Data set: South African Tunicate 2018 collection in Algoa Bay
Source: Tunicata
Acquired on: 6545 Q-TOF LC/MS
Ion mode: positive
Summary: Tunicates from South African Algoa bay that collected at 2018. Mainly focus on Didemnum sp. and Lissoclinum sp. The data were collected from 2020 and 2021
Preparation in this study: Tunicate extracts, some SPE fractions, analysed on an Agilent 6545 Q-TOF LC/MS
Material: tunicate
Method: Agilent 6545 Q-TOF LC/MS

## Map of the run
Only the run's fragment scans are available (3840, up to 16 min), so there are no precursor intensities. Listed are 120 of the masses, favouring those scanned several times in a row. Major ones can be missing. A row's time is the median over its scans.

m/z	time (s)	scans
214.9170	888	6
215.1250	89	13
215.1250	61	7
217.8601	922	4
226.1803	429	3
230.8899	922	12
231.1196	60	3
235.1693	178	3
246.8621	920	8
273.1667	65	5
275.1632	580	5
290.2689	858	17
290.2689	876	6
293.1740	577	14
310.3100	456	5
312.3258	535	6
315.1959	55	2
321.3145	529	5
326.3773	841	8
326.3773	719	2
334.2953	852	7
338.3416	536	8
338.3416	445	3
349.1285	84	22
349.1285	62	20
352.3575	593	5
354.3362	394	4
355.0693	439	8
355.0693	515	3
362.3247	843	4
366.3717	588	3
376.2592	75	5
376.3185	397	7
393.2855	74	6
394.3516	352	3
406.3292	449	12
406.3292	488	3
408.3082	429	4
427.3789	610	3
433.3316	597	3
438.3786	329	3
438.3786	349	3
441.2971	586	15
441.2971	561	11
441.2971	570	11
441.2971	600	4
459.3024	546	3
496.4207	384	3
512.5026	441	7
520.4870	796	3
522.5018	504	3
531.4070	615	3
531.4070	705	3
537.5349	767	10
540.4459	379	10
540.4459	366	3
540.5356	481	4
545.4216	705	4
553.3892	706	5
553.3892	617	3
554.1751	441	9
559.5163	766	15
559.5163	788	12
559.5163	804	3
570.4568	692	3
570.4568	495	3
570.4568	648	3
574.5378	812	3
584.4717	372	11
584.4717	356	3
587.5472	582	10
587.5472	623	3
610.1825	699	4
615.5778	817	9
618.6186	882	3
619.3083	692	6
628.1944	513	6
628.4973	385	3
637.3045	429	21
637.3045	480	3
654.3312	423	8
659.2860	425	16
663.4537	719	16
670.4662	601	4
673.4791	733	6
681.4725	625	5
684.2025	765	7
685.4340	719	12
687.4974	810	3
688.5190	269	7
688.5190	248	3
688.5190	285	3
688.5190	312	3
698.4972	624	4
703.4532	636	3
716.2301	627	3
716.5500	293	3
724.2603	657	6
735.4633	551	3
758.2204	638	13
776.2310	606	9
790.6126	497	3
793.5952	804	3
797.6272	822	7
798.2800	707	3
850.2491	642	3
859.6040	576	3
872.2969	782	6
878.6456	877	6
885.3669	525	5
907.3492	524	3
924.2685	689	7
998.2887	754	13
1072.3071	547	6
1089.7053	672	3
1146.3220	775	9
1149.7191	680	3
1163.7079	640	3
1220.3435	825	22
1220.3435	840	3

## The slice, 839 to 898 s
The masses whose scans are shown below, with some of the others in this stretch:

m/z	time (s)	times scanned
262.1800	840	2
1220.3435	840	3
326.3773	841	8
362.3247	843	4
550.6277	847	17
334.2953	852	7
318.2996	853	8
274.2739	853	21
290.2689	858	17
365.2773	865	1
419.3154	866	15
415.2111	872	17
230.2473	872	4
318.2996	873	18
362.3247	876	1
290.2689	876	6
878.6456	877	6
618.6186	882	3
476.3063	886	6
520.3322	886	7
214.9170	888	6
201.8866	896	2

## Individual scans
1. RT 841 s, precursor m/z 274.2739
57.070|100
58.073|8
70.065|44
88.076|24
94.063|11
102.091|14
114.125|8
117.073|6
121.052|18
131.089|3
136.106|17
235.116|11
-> Ion formula C16H36NO2+; adduct and structure open. (p = 0.99).
Structure candidates, most likely first: 16% Lauryldiethanolamine, CCCCCCCCCCCCN(CCO)CCO as [M+H]+; 5% 2-[2-ethyldecyl(2-hydroxyethyl)amino]ethanol, CCCCCCCCC(CC)CN(CCO)CCO as [M+H]+; 4% Palmitic acid, CCCCCCCCCCCCCCCC(=O)O as [M+NH4]+; 75% something else

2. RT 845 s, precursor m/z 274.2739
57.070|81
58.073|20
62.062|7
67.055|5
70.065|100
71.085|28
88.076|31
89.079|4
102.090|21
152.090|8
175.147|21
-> Ion formula C16H36NO2+; adduct and structure open. (p = 0.99)

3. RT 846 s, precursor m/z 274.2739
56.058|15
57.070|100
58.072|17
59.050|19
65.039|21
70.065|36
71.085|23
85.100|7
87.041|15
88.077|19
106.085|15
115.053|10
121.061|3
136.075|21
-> Ion formula C16H36NO2+; adduct and structure open. (p = 0.99).
Structure candidates, most likely first: 8% Lauryldiethanolamine, CCCCCCCCCCCCN(CCO)CCO as [M+H]+; 5% 2-[2-ethyldecyl(2-hydroxyethyl)amino]ethanol, CCCCCCCCC(CC)CN(CCO)CCO as [M+H]+; 4% Palmitic acid, CCCCCCCCCCCCCCCC(=O)O as [M+NH4]+; 83% something else

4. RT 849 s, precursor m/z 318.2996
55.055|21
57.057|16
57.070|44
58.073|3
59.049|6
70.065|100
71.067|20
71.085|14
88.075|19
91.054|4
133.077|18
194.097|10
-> Ion formula C18H40NO3+; adduct and structure open. (p = 0.94)

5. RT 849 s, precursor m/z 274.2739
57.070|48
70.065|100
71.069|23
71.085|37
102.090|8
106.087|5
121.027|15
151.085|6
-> Ion formula C16H36NO2+; adduct and structure open. (p = 0.99)

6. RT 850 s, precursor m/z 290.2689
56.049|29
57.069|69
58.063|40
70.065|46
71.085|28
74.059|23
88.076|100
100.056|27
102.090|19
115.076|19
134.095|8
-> Ion formula C16H36NO3+; adduct and structure open. (p = 1.00)

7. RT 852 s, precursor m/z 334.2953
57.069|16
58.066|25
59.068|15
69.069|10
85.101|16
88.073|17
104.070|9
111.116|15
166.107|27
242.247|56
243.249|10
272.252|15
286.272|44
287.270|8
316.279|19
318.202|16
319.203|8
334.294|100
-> Ion formula C18H40NO4+; adduct and structure open. (p = 0.95)

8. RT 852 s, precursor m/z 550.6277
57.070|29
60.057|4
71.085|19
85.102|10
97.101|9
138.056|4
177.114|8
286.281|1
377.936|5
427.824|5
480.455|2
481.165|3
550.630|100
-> Ion formula C38H80N+; adduct and structure open. (p = 0.94) Class: Organonitrogen compounds.

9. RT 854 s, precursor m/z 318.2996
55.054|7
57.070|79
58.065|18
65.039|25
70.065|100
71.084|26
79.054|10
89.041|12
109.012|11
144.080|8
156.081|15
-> Ion formula C18H40NO3+; adduct and structure open. (p = 0.94)

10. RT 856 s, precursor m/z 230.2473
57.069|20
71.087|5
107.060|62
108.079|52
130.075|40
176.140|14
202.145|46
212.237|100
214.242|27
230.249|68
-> Neutral losses: H2O to 212.237. By mass alone: 57.069 C4H9+. Formula: undetermined. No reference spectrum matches.

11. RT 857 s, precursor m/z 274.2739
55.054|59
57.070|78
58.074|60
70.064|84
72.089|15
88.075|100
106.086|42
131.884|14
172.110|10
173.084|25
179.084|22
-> Likely formula C16H35NO2 ([M+H]+, ion C16H36NO2+). (p = 0.95).
Structure candidates, most likely first: 22% Lauryldiethanolamine, CCCCCCCCCCCCN(CCO)CCO as [M+H]+; 10% Palmitic acid, CCCCCCCCCCCCCCCC(=O)O as [M+NH4]+; 68% something else

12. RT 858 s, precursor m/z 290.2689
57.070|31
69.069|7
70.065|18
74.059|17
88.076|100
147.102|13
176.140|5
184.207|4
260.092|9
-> Ion formula C16H36NO3+; adduct and structure open. (p = 1.00)

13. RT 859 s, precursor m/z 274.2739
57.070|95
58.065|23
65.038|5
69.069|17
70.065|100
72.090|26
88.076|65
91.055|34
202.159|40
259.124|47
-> Ion formula C16H36NO2+; adduct and structure open. (p = 1.00)

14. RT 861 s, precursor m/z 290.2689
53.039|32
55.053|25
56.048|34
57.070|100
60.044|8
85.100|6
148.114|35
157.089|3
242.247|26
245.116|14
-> Ion formula C16H36NO3+; adduct and structure open. (p = 0.98).
Structure candidates for C16H32O3 [M+NH4]+, most likely first: 23% hydroxyhexadecanoate, CCCCCCCCCCCCCCC(O)C(=O)O; 77% something else

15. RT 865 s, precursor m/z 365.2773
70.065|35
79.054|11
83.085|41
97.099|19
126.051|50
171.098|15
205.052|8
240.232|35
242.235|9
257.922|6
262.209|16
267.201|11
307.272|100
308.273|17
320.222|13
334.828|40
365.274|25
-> [M+Na]+ of C19H38N2O3; a weak lead is Lauramidopropyl betaine, CCCCCCCCCCCC(=O)NCCC[N+](C)(C)CC(=O)[O-] or something close to it. (p = 0.54)

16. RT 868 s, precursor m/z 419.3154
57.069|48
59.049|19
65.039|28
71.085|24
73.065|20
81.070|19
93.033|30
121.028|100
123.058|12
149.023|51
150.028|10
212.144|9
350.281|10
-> Putatively Diisononyl phthalate (C26H42O4, [M+H]+): CC(C)CCCCCCOC(=O)c1ccccc1C(=O)OCCCCCCC(C)C Stereochemistry is not determined.

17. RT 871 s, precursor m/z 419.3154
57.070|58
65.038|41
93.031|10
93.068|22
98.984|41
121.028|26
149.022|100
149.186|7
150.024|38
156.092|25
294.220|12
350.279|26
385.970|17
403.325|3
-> Likely formula C26H42O4 ([M+H]+, ion C26H43O4+). (p = 0.91). Class: Benzene and substituted derivatives.
Structure candidates for C26H42O4 [M+H]+, most likely first: 14% Diisononyl phthalate, CC(C)CCCCCCOC(=O)c1ccccc1C(=O)OCCCCCCC(C)C; 10% Octyl decyl phthalate, CCCCCCCCCCOC(=O)c1ccccc1C(=O)OCCCCCCCC; 4% Dinonyl phthalate, CCCCCCCCCOC(=O)c1ccccc1C(=O)OCCCCCCCCC; 4% 1-O-heptyl 2-O-undecyl benzene-1,2-dicarboxylate, CCCCCCCCCCCOC(=O)c1ccccc1C(=O)OCCCCCCC; 68% something else

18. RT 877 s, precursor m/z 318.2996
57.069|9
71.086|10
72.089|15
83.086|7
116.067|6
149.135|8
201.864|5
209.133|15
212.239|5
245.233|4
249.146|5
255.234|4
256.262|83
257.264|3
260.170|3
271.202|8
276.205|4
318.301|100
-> Ion formula C18H40NO3+; adduct and structure open. (p = 0.91).
Structure candidates for C18H36O3 [M+NH4]+, most likely first: 11% 2-hydroxyoctadecanoate, CCCCCCCCCCCCCCCCC(O)C(=O)O; 6% 10(S)-Hydroxyoctadecanoic acid, CCCCCCCCC(O)CCCCCCCCC(=O)O; 83% something else

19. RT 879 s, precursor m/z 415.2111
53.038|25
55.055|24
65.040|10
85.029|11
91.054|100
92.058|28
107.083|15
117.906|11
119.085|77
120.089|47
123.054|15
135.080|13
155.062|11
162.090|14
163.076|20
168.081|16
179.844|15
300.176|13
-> Ion formula C24H31O6+; adduct and structure open. (p = 0.93)

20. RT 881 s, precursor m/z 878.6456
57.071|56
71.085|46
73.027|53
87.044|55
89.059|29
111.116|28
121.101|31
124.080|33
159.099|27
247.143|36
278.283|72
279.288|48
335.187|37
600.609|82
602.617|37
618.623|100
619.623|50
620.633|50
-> Likely the lipid PI-Cer 41:1;O2 (C47H92NO11P, [M+H]+). A better scan would help confirm this. (p = 0.83)

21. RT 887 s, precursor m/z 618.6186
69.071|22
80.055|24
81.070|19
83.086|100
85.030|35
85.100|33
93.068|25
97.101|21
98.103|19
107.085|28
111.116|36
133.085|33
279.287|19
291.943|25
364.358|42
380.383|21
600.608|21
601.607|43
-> Neutral losses: H2O to 600.608. Best ion formula, uncertain: C41H80NO2+.

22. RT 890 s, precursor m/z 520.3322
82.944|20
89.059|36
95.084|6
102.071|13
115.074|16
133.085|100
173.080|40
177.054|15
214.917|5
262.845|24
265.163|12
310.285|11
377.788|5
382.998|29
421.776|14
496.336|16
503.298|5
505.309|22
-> [M+NH4]+ of C22H46O12, probably undecaethylene glycol, OCCOCCOCCOCCOCCOCCOCCOCCOCCOCCOCCO. A better scan would help confirm this. (p = 0.81).
Structure candidates for C22H46O12 [M+NH4]+, most likely first: 81% undecaethylene glycol, OCCOCCOCCOCCOCCOCCOCCOCCOCCOCCOCCO; 6% CCOC(O)COCCOCCOCCOCCOCCOCCOCCOCCOCCO; 13% something else

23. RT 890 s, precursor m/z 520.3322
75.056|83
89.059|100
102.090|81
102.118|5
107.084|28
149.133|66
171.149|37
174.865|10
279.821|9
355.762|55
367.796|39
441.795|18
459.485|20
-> Best ion formula, uncertain: C22H50NO12+. Much of the strong signal is not assigned to this ion.

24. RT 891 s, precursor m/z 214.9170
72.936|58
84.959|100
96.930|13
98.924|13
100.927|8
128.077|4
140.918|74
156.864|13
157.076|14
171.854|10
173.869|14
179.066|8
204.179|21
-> Likely inorganic or metal-containing ion. (p = 0.65)

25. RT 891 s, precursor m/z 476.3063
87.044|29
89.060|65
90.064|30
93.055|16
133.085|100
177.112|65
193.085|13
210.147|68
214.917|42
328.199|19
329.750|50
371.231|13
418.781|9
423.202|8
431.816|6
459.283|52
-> [M+NH4]+ of C20H42O11, probably decaethylene glycol, OCCOCCOCCOCCOCCOCCOCCOCCOCCOCCO. (p = 0.87).
Structure candidates for C20H42O11 [M+NH4]+, most likely first: 87% decaethylene glycol, OCCOCCOCCOCCOCCOCCOCCOCCOCCOCCO; 13% something else

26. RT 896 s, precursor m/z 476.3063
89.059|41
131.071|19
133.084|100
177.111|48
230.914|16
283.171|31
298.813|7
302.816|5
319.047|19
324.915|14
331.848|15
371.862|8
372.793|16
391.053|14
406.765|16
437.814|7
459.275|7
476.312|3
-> Best ion formula, uncertain: C20H46NO11+.

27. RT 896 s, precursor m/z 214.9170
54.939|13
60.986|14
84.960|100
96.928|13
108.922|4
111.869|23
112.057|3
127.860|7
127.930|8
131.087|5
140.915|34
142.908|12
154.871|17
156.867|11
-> Likely inorganic or metal-containing ion. (p = 0.80)

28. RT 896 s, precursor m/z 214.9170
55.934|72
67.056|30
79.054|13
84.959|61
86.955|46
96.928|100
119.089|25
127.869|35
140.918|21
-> Likely inorganic or metal-containing ion. (p = 0.65)

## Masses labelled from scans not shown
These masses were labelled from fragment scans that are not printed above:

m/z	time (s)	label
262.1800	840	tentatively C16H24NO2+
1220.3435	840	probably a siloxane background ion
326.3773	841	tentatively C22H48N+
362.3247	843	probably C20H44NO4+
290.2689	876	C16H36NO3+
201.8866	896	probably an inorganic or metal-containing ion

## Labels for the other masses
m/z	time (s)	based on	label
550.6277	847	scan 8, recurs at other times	C38H80N+ (perhaps background, or a peak's tail)
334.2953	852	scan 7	C18H40NO4+
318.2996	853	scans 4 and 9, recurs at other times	C18H40NO3+ (perhaps background, or a peak's tail)
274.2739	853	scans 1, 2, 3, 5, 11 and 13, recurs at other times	probably C16H35NO2 [M+H]+ (perhaps background, or a peak's tail)
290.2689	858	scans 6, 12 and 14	C16H36NO3+
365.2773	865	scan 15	tentatively Lauramidopropyl betaine or an isomer, C19H38N2O3 [M+Na]+, usually a lab contaminant
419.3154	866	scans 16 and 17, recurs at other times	putatively Diisononyl phthalate or an isomer, C26H42O4 [M+H]+, usually a lab contaminant (perhaps background, or a peak's tail)
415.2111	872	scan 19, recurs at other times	C24H31O6+ (perhaps background, or a peak's tail)
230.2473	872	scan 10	unknown
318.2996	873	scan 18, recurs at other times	C18H40NO3+ (perhaps background, or a peak's tail)
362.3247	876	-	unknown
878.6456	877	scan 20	likely PI-Cer 41:1;O2, C47H92NO11P [M+H]+
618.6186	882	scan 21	tentatively C41H80NO2+
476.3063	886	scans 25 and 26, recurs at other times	likely decaethylene glycol, C20H42O11 [M+NH4]+, usually a lab contaminant (perhaps background, or a peak's tail)
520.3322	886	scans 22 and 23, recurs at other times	likely undecaethylene glycol, C22H46O12 [M+NH4]+, usually a lab contaminant (perhaps background, or a peak's tail)
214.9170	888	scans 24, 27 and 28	probably an inorganic or metal-containing ion